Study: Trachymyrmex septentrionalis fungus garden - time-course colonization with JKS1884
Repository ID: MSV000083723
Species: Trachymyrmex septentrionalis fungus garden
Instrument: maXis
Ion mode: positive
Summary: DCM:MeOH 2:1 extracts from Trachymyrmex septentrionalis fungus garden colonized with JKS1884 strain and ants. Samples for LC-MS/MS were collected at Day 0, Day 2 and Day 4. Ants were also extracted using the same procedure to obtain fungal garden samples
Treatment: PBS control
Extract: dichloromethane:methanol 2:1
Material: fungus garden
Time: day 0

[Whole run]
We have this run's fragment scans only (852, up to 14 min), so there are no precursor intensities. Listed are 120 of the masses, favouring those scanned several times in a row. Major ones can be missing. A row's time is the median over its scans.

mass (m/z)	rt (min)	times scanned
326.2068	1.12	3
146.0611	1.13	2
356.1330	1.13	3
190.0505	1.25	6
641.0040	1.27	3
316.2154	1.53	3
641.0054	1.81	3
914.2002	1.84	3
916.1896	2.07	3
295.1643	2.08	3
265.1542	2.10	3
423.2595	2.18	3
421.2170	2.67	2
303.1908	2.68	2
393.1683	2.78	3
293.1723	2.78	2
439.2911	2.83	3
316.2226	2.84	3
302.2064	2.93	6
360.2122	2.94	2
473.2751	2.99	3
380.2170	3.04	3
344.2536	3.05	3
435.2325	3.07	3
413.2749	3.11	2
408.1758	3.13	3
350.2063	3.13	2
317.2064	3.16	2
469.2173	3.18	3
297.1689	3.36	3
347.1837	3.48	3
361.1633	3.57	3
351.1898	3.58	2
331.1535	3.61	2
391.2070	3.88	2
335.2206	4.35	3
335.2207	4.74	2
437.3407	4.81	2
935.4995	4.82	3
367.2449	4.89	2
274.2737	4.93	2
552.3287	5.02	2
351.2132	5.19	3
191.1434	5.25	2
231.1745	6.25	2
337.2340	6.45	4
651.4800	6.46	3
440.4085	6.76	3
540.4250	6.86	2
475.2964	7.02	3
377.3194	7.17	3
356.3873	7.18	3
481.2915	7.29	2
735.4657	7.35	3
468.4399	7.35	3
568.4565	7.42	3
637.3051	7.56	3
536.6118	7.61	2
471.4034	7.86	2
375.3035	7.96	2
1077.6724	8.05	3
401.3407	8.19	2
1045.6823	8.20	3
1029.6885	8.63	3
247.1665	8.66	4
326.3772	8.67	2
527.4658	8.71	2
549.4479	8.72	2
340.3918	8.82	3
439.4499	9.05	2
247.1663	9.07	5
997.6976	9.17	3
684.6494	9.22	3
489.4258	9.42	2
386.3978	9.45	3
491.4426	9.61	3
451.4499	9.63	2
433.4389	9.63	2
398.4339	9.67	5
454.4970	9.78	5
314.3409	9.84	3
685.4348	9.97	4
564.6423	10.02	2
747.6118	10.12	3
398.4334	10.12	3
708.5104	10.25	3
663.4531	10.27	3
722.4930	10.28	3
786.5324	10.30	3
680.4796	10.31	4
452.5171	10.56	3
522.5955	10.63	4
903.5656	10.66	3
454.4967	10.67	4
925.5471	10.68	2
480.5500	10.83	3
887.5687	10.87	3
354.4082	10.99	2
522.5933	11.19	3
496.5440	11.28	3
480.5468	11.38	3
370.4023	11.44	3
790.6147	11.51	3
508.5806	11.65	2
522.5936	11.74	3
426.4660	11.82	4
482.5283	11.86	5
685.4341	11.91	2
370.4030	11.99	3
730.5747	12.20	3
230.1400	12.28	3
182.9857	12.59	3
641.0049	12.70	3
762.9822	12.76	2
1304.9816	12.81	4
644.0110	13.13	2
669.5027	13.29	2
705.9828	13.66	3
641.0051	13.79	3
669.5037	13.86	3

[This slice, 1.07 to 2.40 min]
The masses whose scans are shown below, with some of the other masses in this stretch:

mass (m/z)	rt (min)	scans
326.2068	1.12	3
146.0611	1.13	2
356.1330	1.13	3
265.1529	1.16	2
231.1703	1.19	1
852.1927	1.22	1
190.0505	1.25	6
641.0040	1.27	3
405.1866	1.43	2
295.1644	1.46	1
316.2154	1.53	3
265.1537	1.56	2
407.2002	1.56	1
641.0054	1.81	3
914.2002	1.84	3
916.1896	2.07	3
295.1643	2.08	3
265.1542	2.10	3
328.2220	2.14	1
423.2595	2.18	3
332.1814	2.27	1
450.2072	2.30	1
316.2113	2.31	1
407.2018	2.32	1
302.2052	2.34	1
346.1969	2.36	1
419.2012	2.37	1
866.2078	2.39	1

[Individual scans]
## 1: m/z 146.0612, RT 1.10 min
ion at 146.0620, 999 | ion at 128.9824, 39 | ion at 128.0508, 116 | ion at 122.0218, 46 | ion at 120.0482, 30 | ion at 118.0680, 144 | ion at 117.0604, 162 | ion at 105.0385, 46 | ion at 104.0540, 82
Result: Losses from the precursor: H2O to 128.0508, CO to 118.0680. By mass alone: 128.0508 C9H6N+.

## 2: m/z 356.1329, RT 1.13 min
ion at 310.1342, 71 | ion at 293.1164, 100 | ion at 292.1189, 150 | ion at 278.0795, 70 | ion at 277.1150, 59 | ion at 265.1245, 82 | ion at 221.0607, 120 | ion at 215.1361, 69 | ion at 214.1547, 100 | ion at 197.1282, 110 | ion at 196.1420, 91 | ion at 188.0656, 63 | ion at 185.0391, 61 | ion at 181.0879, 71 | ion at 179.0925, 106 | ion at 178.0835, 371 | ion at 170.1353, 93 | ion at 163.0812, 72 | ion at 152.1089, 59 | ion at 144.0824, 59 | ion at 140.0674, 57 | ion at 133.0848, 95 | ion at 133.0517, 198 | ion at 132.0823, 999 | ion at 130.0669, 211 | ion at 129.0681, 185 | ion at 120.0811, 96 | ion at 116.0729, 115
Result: Losses from the precursor: CH2O2 + H2O to 292.1189. By mass alone: 144.0824 C10H10N+, 132.0823 C9H10N+, 130.0669 C9H8N+, 120.0811 C8H10N+. Commonly read as 130.0669 (indole methylene), though other structures fit.

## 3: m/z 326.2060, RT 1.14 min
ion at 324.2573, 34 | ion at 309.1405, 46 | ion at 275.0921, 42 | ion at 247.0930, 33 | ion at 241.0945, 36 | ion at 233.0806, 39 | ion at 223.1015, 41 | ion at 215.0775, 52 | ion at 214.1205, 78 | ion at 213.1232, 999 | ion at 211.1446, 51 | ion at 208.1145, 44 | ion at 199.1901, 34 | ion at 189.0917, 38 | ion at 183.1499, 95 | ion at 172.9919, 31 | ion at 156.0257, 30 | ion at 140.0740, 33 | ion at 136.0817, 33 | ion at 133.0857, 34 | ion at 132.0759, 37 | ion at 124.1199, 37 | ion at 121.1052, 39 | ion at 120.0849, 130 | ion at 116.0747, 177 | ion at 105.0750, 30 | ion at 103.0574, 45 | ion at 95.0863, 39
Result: Ion C16H28N3O4+, likely [M+H]+ of C16H27N3O4; structure open.
Chance of each structure for C16H27N3O4 [M+H]+:
  0.29 Ile-Pro-Pro, CCC(C)C(N)C(=O)N1CCCC1C(=O)N1CCCC1C(=O)O
  0.12 Leu-Pro-Pro, CC(C)CC(N)C(=O)N1CCCC1C(=O)N1CCCC1C(=O)O
  0.59 something else
Peaks:
  183.1499 = C10H19N2O+
  208.1145 = C15H14N+
  211.1446 = C11H19N2O2+
  213.1232 = C10H17N2O3+
  214.1205 = C9H16N3O3+

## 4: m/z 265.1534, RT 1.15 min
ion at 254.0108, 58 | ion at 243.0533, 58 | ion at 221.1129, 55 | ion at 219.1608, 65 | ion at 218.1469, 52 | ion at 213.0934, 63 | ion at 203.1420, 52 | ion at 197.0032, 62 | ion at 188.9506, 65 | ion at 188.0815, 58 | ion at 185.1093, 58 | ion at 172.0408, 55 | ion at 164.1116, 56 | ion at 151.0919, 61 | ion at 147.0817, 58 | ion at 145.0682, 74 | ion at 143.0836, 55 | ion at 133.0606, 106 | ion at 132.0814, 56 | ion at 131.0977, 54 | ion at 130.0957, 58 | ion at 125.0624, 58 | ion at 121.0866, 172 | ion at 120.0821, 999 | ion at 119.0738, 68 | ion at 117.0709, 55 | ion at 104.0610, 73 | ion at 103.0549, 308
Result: Ion C14H21N2O3+, likely [M+H]+ of C14H20N2O3; structure open.
Chance of each structure for C14H20N2O3 [M+H]+:
  0.15 Phenylalanylvaline, CC(C)C(NC(=O)C(N)Cc1ccccc1)C(=O)O
  0.85 something else
Peaks:
  103.0549 = C8H7+
  117.0709 = C9H9+
  120.0821 = C8H10N+
  132.0814 = C9H10N+
  133.0606 = C4H9N2O3+
  147.0817 = C10H11O+
  185.1093 = C12H13N2+

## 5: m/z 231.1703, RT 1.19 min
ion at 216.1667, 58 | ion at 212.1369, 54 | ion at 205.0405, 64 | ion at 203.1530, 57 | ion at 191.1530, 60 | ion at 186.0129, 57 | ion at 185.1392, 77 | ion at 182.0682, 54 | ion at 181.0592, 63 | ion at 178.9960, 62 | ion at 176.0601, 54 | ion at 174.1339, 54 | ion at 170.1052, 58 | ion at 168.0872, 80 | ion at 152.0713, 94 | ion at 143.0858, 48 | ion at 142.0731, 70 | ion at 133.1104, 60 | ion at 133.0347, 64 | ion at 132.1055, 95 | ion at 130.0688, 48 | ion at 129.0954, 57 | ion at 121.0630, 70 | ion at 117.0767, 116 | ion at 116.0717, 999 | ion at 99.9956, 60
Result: Ion formula probably C11H23N2O3+. A better scan would help confirm this.
Peaks:
  116.0717 = C5H10NO2+

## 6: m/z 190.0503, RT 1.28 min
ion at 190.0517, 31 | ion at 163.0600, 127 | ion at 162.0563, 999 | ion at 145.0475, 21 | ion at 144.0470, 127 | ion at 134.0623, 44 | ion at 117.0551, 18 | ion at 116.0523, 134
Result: Ion formula probably C10H8NO3+. A better scan would help confirm this.
Chance of each structure for C10H7NO3 [M+H]+:
  0.13 Kynurenic acid, O=C(O)c1cc(=O)c2ccccc2[nH]1
  0.03 8-hydroxy-2-quinolinecarboxylic acid, O=C(O)c1ccc2cccc(O)c2n1
  0.84 something else
Peaks:
  162.0563 = C9H8NO2+ (CO lost)
  190.0517 = C10H8NO3+ (precursor)

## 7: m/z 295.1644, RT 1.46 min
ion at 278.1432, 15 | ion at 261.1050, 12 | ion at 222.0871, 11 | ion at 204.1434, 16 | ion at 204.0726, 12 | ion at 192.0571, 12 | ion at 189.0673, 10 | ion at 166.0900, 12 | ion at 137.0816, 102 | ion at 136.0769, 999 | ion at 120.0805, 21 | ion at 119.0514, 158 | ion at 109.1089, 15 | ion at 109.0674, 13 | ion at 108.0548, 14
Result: Ion C15H23N2O4+, likely [M+H]+ of C15H22N2O4; structure open. Likely class: Carboxylic acids and derivatives. A better scan would help confirm this.
Chance of each structure for C15H22N2O4 [M+H]+:
  0.12 H-Tyr-Leu-OH, CC(C)CC(NC(=O)C(N)Cc1ccc(O)cc1)C(=O)O
  0.88 something else
Peaks:
  136.0769 = C8H10NO+

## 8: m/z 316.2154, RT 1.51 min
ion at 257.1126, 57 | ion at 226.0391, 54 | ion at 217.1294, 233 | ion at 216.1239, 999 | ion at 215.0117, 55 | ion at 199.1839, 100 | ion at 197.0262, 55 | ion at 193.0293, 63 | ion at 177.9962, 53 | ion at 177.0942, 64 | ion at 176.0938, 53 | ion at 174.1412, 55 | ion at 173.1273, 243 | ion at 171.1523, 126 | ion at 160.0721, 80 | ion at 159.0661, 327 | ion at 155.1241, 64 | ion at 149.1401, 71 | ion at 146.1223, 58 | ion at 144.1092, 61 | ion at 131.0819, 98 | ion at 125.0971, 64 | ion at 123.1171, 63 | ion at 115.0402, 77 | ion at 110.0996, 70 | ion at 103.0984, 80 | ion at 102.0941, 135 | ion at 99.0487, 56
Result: By mass alone: 149.1401 C5H17N4O+, 125.0971 C8H13O+, 123.1171 C9H15+, 115.0402 C5H7O3+, 103.0984 C3H11N4+.

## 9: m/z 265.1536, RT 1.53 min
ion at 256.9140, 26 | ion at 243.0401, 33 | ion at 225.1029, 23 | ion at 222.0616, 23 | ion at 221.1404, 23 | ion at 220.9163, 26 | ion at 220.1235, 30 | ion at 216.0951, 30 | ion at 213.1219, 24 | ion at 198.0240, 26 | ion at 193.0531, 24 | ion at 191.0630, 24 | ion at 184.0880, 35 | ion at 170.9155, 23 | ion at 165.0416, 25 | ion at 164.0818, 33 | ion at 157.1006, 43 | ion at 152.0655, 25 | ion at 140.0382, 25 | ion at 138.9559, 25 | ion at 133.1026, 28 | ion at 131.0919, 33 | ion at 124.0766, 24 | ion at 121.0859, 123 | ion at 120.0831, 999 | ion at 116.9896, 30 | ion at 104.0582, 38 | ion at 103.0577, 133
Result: Composition C14H21N2O3+; not identified further. A better scan would help confirm this. Much of the strong signal is not assigned to this ion.

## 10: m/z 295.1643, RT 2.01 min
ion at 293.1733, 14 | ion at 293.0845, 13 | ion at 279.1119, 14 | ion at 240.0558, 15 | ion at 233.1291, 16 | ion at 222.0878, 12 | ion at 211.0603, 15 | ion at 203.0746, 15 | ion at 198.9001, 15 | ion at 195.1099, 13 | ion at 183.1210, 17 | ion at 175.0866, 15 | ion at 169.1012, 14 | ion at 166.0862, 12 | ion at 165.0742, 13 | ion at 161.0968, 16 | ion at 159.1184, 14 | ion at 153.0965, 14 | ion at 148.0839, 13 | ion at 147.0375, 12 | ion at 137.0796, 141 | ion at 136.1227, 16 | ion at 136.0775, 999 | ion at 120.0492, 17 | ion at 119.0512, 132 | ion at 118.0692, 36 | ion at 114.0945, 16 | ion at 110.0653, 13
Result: Composition C15H23N2O4+; not identified further. A better scan would help confirm this. Much of the strong signal is not assigned to this ion.

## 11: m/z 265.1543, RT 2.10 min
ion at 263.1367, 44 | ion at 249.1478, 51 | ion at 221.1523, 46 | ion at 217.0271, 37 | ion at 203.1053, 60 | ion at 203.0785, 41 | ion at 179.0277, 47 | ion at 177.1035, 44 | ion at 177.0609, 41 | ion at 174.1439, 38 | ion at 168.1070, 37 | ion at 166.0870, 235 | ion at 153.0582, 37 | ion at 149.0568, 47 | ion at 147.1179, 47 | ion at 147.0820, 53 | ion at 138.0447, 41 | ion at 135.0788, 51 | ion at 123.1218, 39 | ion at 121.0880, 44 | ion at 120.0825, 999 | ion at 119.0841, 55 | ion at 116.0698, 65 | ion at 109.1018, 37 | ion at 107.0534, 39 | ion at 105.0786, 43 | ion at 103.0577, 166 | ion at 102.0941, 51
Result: Composition C14H21N2O3+; not identified further. A better scan would help confirm this. Much of the strong signal is not assigned to this ion.

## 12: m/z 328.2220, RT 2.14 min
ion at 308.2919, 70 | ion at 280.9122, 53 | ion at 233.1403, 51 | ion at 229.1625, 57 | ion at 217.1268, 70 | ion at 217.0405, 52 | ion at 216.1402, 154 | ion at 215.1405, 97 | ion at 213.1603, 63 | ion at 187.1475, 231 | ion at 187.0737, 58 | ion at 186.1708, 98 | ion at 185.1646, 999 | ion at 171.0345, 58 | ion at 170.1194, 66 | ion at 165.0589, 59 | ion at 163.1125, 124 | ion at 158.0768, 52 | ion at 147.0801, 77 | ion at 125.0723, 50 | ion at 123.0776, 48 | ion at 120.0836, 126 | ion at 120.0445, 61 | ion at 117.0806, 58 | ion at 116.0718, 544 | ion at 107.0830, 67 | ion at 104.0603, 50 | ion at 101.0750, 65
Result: Ion C16H30N3O4+, likely [M+H]+ of C16H29N3O4; structure open. Likely class: Carboxylic acids and derivatives.
Chance of each structure for C16H29N3O4 [M+H]+:
  0.29 Ile-Val-Pro, CCC(C)C(N)C(=O)NC(C(=O)N1CCCC1C(=O)O)C(C)C
  0.11 Val-Ile-Pro, CCC(C)C(NC(=O)C(N)C(C)C)C(=O)N1CCCC1C(=O)O
  0.10 Leu-Val-Pro, CC(C)CC(N)C(=O)NC(C(=O)N1CCCC1C(=O)O)C(C)C
  0.07 Val-Leu-Pro, CC(C)CC(NC(=O)C(N)C(C)C)C(=O)N1CCCC1C(=O)O
  0.43 something else
Peaks:
  107.0830 = C3H11N2O2+
  116.0718 = C5H10NO2+
  120.0445 = C7H6NO+
  123.0776 = C3H11N2O3+
  125.0723 = C6H9N2O+
  163.1125 = C11H15O+
  170.1194 = C9H16NO2+
  185.1646 = C10H21N2O+
  213.1603 = C11H21N2O2+
  215.1405 = C10H19N2O3+
  216.1402 = C14H18NO+

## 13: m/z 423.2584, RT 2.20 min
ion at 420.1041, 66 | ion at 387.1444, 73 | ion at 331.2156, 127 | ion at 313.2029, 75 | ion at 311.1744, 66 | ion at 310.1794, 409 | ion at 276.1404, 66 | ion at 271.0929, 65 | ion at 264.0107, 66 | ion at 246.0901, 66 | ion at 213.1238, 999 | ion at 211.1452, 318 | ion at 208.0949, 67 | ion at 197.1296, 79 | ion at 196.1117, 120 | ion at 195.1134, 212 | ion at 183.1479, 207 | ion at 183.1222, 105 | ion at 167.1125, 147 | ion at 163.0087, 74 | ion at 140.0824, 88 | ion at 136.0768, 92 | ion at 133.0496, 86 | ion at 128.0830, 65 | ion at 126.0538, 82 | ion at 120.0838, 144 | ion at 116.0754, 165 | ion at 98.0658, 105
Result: Ion formula probably C21H35N4O5+.
Peaks:
  128.0830 = C5H10N3O+
  133.0496 = C5H9O4+
  136.0768 = C8H10NO+
  140.0824 = C6H10N3O+
  195.1134 = C10H15N2O2+
  196.1117 = C11H16O3+•
  197.1296 = C10H17N2O2+
  208.0949 = C6H14N3O5+
  211.1452 = C11H19N2O2+
  213.1238 = C10H17N2O3+
  276.1404 = C19H18NO+
  331.2156 = C18H27N4O2+ (C3H8O3 lost)

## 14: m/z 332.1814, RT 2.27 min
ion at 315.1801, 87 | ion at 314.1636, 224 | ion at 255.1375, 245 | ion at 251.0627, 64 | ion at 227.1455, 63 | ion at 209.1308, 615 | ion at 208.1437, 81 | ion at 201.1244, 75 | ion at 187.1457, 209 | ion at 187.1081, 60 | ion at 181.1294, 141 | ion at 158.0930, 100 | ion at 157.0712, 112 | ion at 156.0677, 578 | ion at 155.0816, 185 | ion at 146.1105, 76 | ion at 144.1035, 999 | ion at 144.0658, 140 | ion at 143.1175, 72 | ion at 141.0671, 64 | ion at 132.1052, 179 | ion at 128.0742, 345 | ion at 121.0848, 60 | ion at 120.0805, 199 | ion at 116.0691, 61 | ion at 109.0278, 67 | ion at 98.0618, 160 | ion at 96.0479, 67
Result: Ion C14H26N3O6+, likely [M+H]+ of C14H25N3O6; structure open. A better scan would help confirm this.
Peaks:
  120.0805 = C8H10N+
  141.0671 = C6H9N2O2+
  143.1175 = C7H15N2O+
  144.0658 = C6H10NO3+
  144.1035 = C7H14NO2+
  155.0816 = C7H11N2O2+
  158.0930 = C6H12N3O2+
  187.1081 = C8H15N2O3+
  187.1457 = C9H19N2O2+
  201.1244 = C9H17N2O3+
  209.1308 = C11H17N2O2+

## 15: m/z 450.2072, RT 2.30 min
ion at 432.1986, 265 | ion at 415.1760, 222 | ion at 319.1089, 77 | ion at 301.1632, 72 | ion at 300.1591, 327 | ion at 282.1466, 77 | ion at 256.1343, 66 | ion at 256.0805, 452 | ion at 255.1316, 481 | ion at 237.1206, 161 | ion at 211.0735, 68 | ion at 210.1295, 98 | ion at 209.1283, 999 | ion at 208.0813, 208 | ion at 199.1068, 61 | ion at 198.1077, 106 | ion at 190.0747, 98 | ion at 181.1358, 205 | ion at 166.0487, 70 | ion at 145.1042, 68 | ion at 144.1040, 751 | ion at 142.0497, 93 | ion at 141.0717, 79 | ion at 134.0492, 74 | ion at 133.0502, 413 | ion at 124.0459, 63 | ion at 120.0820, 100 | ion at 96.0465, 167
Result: Losses from the precursor: H2O to 432.1986. By mass alone: 120.0820 C8H10N+.

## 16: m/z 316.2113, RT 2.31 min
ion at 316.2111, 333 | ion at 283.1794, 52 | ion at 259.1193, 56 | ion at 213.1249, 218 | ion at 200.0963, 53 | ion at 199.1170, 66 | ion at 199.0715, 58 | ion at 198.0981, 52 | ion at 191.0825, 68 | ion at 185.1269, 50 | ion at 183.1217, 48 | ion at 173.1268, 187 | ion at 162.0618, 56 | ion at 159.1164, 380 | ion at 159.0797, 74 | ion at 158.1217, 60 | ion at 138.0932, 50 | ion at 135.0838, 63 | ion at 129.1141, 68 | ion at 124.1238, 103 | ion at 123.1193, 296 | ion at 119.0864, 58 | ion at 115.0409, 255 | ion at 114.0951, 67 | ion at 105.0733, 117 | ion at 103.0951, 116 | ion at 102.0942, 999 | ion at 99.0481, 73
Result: Composition C16H30NO5+; not identified further. A better scan would help confirm this. Much of the strong signal is not assigned to this ion.

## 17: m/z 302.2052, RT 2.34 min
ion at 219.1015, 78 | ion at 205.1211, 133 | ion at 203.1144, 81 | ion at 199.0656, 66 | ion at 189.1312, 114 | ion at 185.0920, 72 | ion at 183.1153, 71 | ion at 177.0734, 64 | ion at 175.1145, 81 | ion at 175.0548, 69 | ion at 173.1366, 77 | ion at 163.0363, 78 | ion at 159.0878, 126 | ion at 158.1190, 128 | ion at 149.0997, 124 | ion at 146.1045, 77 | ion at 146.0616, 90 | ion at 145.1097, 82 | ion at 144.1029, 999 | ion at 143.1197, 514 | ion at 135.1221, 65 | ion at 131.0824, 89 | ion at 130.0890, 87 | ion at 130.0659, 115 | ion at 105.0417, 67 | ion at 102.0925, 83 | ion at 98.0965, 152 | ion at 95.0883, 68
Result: Ion formula probably C14H28N3O4+. A better scan would help confirm this.
Peaks:
  98.0965 = C6H12N+
  102.0925 = C5H12NO+
  130.0659 = C9H8N+
  131.0824 = C5H11N2O2+
  143.1197 = C7H15N2O+
  144.1029 = C7H14NO2+
  146.0616 = C9H8NO+
  158.1190 = C8H16NO2+
  185.0920 = C8H13N2O3+
  205.1211 = C11H15N3O+•

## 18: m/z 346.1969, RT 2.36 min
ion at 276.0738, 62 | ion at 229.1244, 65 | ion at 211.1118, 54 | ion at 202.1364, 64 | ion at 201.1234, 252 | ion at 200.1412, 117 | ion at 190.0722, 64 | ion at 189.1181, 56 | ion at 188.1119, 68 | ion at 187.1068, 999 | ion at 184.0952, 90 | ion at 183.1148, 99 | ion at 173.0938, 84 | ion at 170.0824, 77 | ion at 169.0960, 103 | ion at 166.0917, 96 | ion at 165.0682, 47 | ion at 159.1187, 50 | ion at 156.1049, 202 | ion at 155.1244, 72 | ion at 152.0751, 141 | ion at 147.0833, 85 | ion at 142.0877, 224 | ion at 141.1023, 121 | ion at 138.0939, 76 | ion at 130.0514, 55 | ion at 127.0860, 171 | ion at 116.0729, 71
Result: Ion formula probably C15H28N3O6+. A better scan would help confirm this.

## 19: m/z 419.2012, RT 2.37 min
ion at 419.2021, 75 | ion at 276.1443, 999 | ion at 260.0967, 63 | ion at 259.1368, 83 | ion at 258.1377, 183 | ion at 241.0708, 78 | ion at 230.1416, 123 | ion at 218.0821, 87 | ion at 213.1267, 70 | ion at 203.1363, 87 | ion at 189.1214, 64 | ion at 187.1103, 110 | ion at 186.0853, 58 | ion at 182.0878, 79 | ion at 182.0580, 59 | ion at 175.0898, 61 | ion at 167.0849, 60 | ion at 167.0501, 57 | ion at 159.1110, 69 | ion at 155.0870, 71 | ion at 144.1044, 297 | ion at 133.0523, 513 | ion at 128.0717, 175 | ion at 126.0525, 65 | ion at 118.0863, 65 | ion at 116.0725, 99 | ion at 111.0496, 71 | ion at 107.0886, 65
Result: By mass alone: 155.0870 C12H11+, 128.0717 C6H10NO2+, 118.0863 C5H12NO2+.

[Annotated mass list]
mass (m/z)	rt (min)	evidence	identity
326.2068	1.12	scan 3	probably C16H27N3O4 [M+H]+
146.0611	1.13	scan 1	unassigned
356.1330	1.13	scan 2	unassigned
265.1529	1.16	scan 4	probably C14H20N2O3 [M+H]+
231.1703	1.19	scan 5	tentatively C11H23N2O3+
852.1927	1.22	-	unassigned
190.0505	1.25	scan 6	tentatively C10H8NO3+
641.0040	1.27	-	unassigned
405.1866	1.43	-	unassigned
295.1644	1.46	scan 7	probably C15H22N2O4 [M+H]+
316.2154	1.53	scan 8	unassigned
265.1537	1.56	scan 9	probably C14H21N2O3+ (the spectrum may be mixed)
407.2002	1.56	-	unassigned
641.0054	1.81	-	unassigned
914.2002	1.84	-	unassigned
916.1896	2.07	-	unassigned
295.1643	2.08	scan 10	probably C15H23N2O4+ (the spectrum may be mixed)
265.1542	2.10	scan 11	probably C14H21N2O3+ (the spectrum may be mixed)
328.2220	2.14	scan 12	probably C16H29N3O4 [M+H]+
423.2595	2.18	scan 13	tentatively C21H35N4O5+
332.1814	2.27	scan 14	probably C14H25N3O6 [M+H]+
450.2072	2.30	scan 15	unassigned
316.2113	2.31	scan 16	probably C16H30NO5+ (the spectrum may be mixed)
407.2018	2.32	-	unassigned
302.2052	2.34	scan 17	tentatively C14H28N3O4+
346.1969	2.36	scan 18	tentatively C15H28N3O6+
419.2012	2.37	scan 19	unassigned
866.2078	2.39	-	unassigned